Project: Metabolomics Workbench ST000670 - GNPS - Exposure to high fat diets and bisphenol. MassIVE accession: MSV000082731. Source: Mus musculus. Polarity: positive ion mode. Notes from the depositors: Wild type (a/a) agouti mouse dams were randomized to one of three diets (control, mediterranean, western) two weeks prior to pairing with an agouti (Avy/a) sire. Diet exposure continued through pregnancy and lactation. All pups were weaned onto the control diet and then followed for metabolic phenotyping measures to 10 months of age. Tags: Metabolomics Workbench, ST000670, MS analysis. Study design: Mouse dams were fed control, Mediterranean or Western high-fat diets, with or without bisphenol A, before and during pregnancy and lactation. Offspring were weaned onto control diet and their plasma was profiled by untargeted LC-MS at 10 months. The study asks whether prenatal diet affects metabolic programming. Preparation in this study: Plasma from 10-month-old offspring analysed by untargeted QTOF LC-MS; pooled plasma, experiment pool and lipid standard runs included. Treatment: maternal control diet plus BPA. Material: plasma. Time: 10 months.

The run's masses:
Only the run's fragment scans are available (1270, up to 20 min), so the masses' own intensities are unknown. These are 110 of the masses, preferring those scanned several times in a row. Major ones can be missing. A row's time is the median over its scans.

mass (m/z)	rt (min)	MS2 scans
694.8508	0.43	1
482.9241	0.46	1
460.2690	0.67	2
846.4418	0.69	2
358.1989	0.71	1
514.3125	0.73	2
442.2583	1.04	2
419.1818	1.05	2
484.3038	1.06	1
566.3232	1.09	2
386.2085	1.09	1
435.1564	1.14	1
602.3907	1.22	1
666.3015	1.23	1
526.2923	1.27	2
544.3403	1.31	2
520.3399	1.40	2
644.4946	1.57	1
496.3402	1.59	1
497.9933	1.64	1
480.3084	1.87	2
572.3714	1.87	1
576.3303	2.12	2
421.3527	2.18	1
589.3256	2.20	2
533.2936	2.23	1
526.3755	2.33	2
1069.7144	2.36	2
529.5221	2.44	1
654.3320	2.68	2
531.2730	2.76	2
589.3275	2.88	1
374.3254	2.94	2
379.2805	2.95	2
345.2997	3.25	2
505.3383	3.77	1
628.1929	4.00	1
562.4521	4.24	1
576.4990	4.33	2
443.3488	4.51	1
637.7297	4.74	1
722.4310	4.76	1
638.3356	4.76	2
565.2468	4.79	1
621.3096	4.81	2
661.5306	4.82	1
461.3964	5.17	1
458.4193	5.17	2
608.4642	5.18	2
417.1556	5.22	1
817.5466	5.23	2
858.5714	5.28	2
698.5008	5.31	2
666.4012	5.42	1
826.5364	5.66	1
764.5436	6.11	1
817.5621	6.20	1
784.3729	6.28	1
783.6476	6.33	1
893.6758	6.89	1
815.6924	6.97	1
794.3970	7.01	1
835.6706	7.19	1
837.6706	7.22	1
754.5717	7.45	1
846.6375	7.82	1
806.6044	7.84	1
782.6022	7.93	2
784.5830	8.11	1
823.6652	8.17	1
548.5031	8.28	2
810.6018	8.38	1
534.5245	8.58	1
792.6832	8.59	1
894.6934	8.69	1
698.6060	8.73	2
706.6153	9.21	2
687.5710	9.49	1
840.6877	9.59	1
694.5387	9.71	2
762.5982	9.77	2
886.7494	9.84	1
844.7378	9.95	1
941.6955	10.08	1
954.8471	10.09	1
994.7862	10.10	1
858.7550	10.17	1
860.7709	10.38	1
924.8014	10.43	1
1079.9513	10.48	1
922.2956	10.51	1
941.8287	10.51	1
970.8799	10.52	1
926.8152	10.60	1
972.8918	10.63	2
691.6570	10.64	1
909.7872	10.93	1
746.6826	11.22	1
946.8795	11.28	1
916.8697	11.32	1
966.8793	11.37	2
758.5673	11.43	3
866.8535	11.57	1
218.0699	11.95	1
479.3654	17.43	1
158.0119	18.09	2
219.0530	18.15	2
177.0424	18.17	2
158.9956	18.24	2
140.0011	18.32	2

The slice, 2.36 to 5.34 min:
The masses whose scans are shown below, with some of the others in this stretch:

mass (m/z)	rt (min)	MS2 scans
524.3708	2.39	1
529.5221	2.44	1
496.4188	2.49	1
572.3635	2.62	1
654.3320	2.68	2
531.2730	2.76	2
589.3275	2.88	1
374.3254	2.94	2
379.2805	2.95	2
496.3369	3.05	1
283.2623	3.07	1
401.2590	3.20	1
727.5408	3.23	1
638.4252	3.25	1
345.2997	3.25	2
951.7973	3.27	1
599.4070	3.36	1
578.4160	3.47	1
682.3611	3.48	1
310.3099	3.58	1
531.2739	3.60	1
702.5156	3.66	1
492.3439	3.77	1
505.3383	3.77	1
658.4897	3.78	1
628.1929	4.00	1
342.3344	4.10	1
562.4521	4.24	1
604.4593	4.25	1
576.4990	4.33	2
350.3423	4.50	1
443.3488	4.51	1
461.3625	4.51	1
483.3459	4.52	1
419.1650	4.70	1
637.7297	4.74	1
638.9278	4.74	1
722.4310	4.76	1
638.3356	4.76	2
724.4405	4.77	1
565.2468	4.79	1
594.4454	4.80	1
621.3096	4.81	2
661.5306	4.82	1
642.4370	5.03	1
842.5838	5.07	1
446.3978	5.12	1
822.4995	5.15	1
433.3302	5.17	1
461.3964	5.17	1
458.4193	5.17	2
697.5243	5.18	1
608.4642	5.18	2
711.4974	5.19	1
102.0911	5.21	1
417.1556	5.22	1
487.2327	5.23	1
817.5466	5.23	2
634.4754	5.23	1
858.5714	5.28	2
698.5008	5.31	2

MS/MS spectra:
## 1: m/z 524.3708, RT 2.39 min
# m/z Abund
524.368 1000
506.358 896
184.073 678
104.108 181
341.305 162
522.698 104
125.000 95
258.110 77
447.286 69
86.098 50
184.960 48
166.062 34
LPC 18:0, C26H54NO7P, [M+H]+; lysophosphatidylcholine by its class-specific fragments.
Assigned peaks: 104.108 C5H14NO+; 125.000 C2H6O4P+; 184.073 C5H15NO4P+; 258.110 C8H21NO6P+; 341.305 C21H41O3+ loss of C5H14NO4P; 447.286 C23H44O6P+; 506.358 C26H53NO6P+ loss of H2O; 524.368 precursor

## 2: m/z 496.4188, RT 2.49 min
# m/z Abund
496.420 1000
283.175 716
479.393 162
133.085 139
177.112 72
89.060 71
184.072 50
C26H58NO7+; most likely C26H54O7 as [M+NH4]+. No structure assigned. Class: Organooxygen compounds.
Assigned peaks: 283.175 C12H27O7+; 479.393 C26H55O7+ loss of NH3; 496.420 precursor

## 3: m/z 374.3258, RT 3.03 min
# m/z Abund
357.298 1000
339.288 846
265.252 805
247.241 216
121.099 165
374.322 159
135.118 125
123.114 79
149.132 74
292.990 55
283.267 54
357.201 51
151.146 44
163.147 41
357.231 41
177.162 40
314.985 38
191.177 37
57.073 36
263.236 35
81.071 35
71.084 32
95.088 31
Probably MG 18:1, C21H40O4, as [M+NH4]+.
Assigned peaks: 135.118 C10H15+; 149.132 C11H17+; 163.147 C12H19+; 247.241 C18H31+; 265.252 C18H33O+; 339.288 C21H39O3+ loss of H2O + NH3; 357.298 C21H41O4+ loss of NH3; 374.322 precursor

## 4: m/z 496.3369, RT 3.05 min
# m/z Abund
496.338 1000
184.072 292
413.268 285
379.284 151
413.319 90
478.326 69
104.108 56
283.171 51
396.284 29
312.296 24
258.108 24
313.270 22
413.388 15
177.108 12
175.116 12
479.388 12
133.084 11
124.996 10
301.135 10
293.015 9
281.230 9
Level 3: LPC 16:0 | C24H50NO7P | [M+H]+.
Assigned peaks: 184.072 C5H15NO4P+; 258.108 C8H21NO6P+; 379.284 C23H39O4+; 396.284 C19H43NO5P+ loss of C5H8O2; 478.326 C24H49NO6P+ loss of H2O; 496.338 precursor

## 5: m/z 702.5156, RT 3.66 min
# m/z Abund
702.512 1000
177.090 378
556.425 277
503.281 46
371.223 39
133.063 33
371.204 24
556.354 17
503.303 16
Soblidotin, CCC(C)C(C(CC(=O)N1CCCC1C(OC)C(C)C(=O)NCCc1ccccc1)OC)N(C)C(=O)C(NC(=O)C(C(C)C)N(C)C)C(C)C or a close isomer (C39H67N5O6, [M+H]+).
Ranked candidates for C39H67N5O6 [M+H]+: 0.14 Soblidotin, CCC(C)C(C(CC(=O)N1CCCC1C(OC)C(C)C(=O)NCCc1ccccc1)OC)N(C)C(=O)C(NC(=O)C(C(C)C)N(C)C)C(C)C; 0.86 not listed
Assigned peaks: 177.090 C11H13O2+; 702.512 precursor

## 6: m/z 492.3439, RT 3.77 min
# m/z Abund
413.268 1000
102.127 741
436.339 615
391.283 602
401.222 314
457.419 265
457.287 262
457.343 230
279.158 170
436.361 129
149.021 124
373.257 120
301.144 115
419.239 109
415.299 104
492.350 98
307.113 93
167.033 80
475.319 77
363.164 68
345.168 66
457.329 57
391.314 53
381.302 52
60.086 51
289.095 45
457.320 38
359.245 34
Small ions: 102.127 C6H16N+. Candidate ion formulas, none certain: C27H46N3O5+, score 0.26. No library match.

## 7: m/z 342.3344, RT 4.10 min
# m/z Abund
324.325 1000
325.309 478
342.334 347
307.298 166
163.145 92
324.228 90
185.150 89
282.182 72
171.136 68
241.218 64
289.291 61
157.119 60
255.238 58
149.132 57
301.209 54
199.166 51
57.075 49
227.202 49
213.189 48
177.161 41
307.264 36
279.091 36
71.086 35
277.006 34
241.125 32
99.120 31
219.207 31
Ion formula probably C21H44NO2+.
Assigned peaks: 149.132 C11H17+; 227.202 C14H27O2+ loss of C7H17N; 307.298 C21H39O+ loss of H2O + NH3; 324.325 C21H42NO+ loss of H2O; 325.309 C21H41O2+ loss of NH3; 342.334 precursor

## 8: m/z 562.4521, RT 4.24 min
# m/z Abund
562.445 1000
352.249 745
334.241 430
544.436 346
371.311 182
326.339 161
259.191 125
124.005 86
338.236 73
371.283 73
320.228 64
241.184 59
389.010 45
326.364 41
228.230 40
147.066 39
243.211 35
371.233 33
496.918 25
C31H64NO5S+; most likely C31H63NO5S as [M+H]+. No structure assigned. Class: Fatty Acyls.
Ranked candidates for C31H63NO5S [M+H]+: 0.25 3-hydroxy-2-(tetradecanoylamino)heptadecane-1-sulfonic acid, CCCCCCCCCCCCCCC(O)C(CS(=O)(=O)O)NC(=O)CCCCCCCCCCCCC; 0.16 3-hydroxy-2-(pentadecanoylamino)hexadecane-1-sulfonic acid, CCCCCCCCCCCCCCC(=O)NC(CS(=O)(=O)O)C(O)CCCCCCCCCCCCC; 0.59 not listed
Assigned peaks: 124.005 C2H6NO3S+; 147.066 C6H11O4+; 243.211 C18H27+; 259.191 C14H27O4+; 326.339 C21H44NO+; 334.241 C17H36NO3S+; 338.236 C16H36NO4S+; 352.249 C17H38NO4S+; 544.436 C31H62NO4S+ loss of H2O; 562.445 precursor

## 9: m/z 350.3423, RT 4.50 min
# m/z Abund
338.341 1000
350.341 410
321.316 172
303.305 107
Ion formula probably C23H44NO+.
Assigned peaks: 303.305 C22H39+ loss of CH5NO; 321.316 C22H41O+ loss of CH3N; 350.341 precursor

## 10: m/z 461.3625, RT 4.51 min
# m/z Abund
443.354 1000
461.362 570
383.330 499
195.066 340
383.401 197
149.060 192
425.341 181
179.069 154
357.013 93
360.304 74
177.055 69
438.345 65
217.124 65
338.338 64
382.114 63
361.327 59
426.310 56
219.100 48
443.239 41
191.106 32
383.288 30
Ion formula probably C29H49O4+.
Assigned peaks: 149.060 C9H9O2+; 177.055 C10H9O3+; 195.066 C10H11O4+; 219.100 C13H15O3+; 383.330 C27H43O+ loss of C2H6O3; 425.341 C29H45O2+ loss of 2 H2O; 443.354 C29H47O3+ loss of H2O; 461.362 precursor

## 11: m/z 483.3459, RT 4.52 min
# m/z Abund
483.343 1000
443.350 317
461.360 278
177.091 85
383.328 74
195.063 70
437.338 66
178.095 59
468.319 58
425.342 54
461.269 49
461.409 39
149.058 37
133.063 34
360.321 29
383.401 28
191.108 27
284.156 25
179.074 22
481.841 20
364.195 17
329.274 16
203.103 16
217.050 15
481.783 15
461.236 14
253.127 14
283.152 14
Ion formula probably C29H48NaO4+. This ion alone may not settle the call.
Assigned peaks: 133.063 C7H10NaO+; 149.058 C7H10NaO2+; 177.091 C11H13O2+; 191.108 C12H15O2+; 195.063 C8H12NaO4+; 203.103 C11H16NaO2+; 425.342 C29H45O2+; 437.338 C28H46NaO2+ loss of CH2O2; 468.319 C28H45NaO4+•; 483.343 precursor

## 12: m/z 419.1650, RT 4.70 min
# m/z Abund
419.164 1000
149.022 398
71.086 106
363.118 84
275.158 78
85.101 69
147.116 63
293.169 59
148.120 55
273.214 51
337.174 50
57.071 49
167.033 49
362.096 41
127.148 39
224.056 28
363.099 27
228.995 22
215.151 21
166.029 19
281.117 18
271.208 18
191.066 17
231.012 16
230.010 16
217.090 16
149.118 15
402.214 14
Small ions: 127.148 C9H19+, 85.101 C6H13+, 71.086 C5H11+, 57.071 C4H9+. Formula: undetermined. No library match.

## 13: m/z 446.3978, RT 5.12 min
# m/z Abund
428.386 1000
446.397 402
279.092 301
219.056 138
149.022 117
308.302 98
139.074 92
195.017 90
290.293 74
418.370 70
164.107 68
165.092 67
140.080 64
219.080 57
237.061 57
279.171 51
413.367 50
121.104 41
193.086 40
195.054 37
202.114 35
Ion formula probably C29H52NO2+.
Assigned peaks: 139.074 C8H11O2+; 164.107 C10H14NO+; 165.092 C10H13O2+; 418.370 C27H48NO2+ loss of C2H4; 428.386 C29H50NO+ loss of H2O; 446.397 precursor

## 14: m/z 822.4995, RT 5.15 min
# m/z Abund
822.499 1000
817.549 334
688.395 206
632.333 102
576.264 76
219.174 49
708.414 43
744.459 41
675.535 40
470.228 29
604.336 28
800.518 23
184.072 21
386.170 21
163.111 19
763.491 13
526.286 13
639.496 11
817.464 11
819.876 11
Ion formula probably C48H69N3NaO7+. This ion alone may not settle the call.
Assigned peaks: 163.111 C11H15O+; 184.072 C7H10N3O3+; 219.174 C15H23O+; 576.264 C30H39N3NaO7+; 822.499 precursor

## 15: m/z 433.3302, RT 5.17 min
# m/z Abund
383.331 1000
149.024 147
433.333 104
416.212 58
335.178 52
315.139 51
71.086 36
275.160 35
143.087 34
The ion is C27H45O4+. This scan alone may not settle the call.

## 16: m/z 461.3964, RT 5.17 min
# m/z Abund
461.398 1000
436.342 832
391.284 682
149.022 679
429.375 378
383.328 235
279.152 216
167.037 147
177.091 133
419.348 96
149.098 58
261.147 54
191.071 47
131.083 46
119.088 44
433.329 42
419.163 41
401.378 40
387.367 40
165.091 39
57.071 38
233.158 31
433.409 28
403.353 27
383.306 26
Ion formula probably C30H53O3+. This scan alone may not settle the call.

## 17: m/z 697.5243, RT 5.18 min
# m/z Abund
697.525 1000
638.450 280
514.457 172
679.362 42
C37H75N2NaO6P+; most likely C37H75N2O6P as [M+Na]+. No structure assigned. Class: Sphingolipids.
Assigned peaks: 638.450 C34H66NNaO6P+ loss of C3H9N; 697.525 precursor

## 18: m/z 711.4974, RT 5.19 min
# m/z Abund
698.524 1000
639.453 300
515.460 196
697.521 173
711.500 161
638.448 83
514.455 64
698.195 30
Ion formula probably C40H72O8P+. This ion alone may not settle the call. Some main peaks are unassigned, so the spectrum may be mixed.

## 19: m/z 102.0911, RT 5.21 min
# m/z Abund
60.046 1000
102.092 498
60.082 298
Ion formula probably C5H12NO+. This scan alone may not settle the call.

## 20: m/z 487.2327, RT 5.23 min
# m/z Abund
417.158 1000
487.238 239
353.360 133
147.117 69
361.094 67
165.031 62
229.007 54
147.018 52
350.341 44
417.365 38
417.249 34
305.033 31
C24H41O6P2+; most likely C24H40O6P2 as [M+H]+. No structure assigned.
Ranked candidates for C24H40O6P2 [M+H]+: 0.20 CC(C)(C)COP1OCC2(CO1)COP(Oc1ccc(C(C)(C)C)cc1C(C)(C)C)OC2 (in silico); 0.80 not listed
Assigned peaks: 147.117 C11H15+; 361.094 C15H23O6P2+ loss of C9H18; 417.158 C19H31O6P2+ loss of C5H10; 487.238 precursor

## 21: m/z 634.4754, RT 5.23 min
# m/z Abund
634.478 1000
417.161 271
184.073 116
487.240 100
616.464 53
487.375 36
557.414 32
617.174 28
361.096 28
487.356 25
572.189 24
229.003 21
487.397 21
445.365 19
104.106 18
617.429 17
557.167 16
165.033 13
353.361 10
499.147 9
Ion formula probably C34H69NO7P+. This scan alone may not settle the call.

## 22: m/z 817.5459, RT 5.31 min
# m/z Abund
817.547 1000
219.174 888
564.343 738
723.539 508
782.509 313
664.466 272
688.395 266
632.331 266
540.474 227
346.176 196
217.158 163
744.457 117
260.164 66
Ion formula probably C48H73N4O7+. Class: Benzene and substituted derivatives. This scan alone may not settle the call.
Assigned peaks: 217.158 C15H21O+; 219.174 C15H23O+; 260.164 C16H22NO2+; 346.176 C18H24N3O4+; 564.343 C33H46N3O5+; 632.331 C36H46N3O7+ loss of C12H27N; 664.466 C40H62N3O5+ loss of C8H11NO2; 688.395 C40H54N3O7+ loss of C8H19N; 744.457 C44H62N3O7+ loss of C4H11N; 782.509 C48H68N3O6+ loss of H2O + NH3; 817.547 precursor

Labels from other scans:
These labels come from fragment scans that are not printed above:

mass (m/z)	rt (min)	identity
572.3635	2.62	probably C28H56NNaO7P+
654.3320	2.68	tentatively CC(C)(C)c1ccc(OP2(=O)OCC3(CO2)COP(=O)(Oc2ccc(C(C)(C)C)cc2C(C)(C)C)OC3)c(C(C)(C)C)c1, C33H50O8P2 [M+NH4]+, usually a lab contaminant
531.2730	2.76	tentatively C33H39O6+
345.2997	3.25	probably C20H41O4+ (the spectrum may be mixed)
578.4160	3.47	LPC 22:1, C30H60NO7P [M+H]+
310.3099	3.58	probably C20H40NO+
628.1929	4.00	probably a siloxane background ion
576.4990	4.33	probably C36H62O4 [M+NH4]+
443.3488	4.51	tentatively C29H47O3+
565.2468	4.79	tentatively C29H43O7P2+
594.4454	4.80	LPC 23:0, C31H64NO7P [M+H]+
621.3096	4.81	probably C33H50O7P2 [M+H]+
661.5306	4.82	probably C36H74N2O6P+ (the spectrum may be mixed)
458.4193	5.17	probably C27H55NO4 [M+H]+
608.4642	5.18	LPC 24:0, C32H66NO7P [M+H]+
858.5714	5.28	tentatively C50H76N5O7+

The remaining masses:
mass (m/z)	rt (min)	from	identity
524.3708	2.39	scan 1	LPC 18:0, C26H54NO7P [M+H]+
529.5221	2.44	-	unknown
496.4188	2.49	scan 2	probably C26H54O7 [M+NH4]+
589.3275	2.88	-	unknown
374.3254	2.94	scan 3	likely MG 18:1, C21H40O4 [M+NH4]+
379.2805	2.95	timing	probably [M+Na]+ of the molecule that gives 374.3254 (likely MG 18:1)
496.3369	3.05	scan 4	LPC 16:0, C24H50NO7P [M+H]+
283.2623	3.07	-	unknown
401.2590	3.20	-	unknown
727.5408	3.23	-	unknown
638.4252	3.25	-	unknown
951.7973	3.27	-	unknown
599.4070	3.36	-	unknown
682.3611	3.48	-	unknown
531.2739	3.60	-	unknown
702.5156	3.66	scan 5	Soblidotin or an isomer, C39H67N5O6 [M+H]+
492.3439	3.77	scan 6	unknown
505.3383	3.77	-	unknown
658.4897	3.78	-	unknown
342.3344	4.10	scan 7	tentatively C21H44NO2+
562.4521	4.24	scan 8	probably C31H63NO5S [M+H]+
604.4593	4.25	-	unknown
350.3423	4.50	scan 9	tentatively C23H44NO+
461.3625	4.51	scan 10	tentatively C29H49O4+
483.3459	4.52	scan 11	tentatively C29H48NaO4+
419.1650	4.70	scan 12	unknown
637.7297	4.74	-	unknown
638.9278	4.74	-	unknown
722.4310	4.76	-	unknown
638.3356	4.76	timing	probably [M+NH4]+ of the molecule that gives 621.3096 (C33H50O7P2)
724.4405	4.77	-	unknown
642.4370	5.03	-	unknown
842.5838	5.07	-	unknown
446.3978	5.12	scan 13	tentatively C29H52NO2+
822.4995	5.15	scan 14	tentatively C48H69N3NaO7+
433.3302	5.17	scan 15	probably C27H45O4+
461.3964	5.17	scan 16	tentatively C30H53O3+
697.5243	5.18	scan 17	probably C37H75N2O6P [M+Na]+
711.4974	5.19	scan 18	tentatively C40H72O8P+ (the spectrum may be mixed)
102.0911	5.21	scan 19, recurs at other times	tentatively C5H12NO+ (perhaps background, or a peak's tail)
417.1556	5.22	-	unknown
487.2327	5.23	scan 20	probably C24H40O6P2 [M+H]+
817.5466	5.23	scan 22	tentatively C48H73N4O7+
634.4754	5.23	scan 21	tentatively C34H69NO7P+
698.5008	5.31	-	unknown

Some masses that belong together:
- At 2.94 min, 2 masses probably come from one molecule, likely MG 18:1 (C21H40O4): 374.3254 [M+NH4]+ and 379.2805 [M+Na]+.
- At 4.81 min, 2 masses probably come from one molecule, C33H50O7P2: 621.3096 [M+H]+ and 638.3356 [M+NH4]+.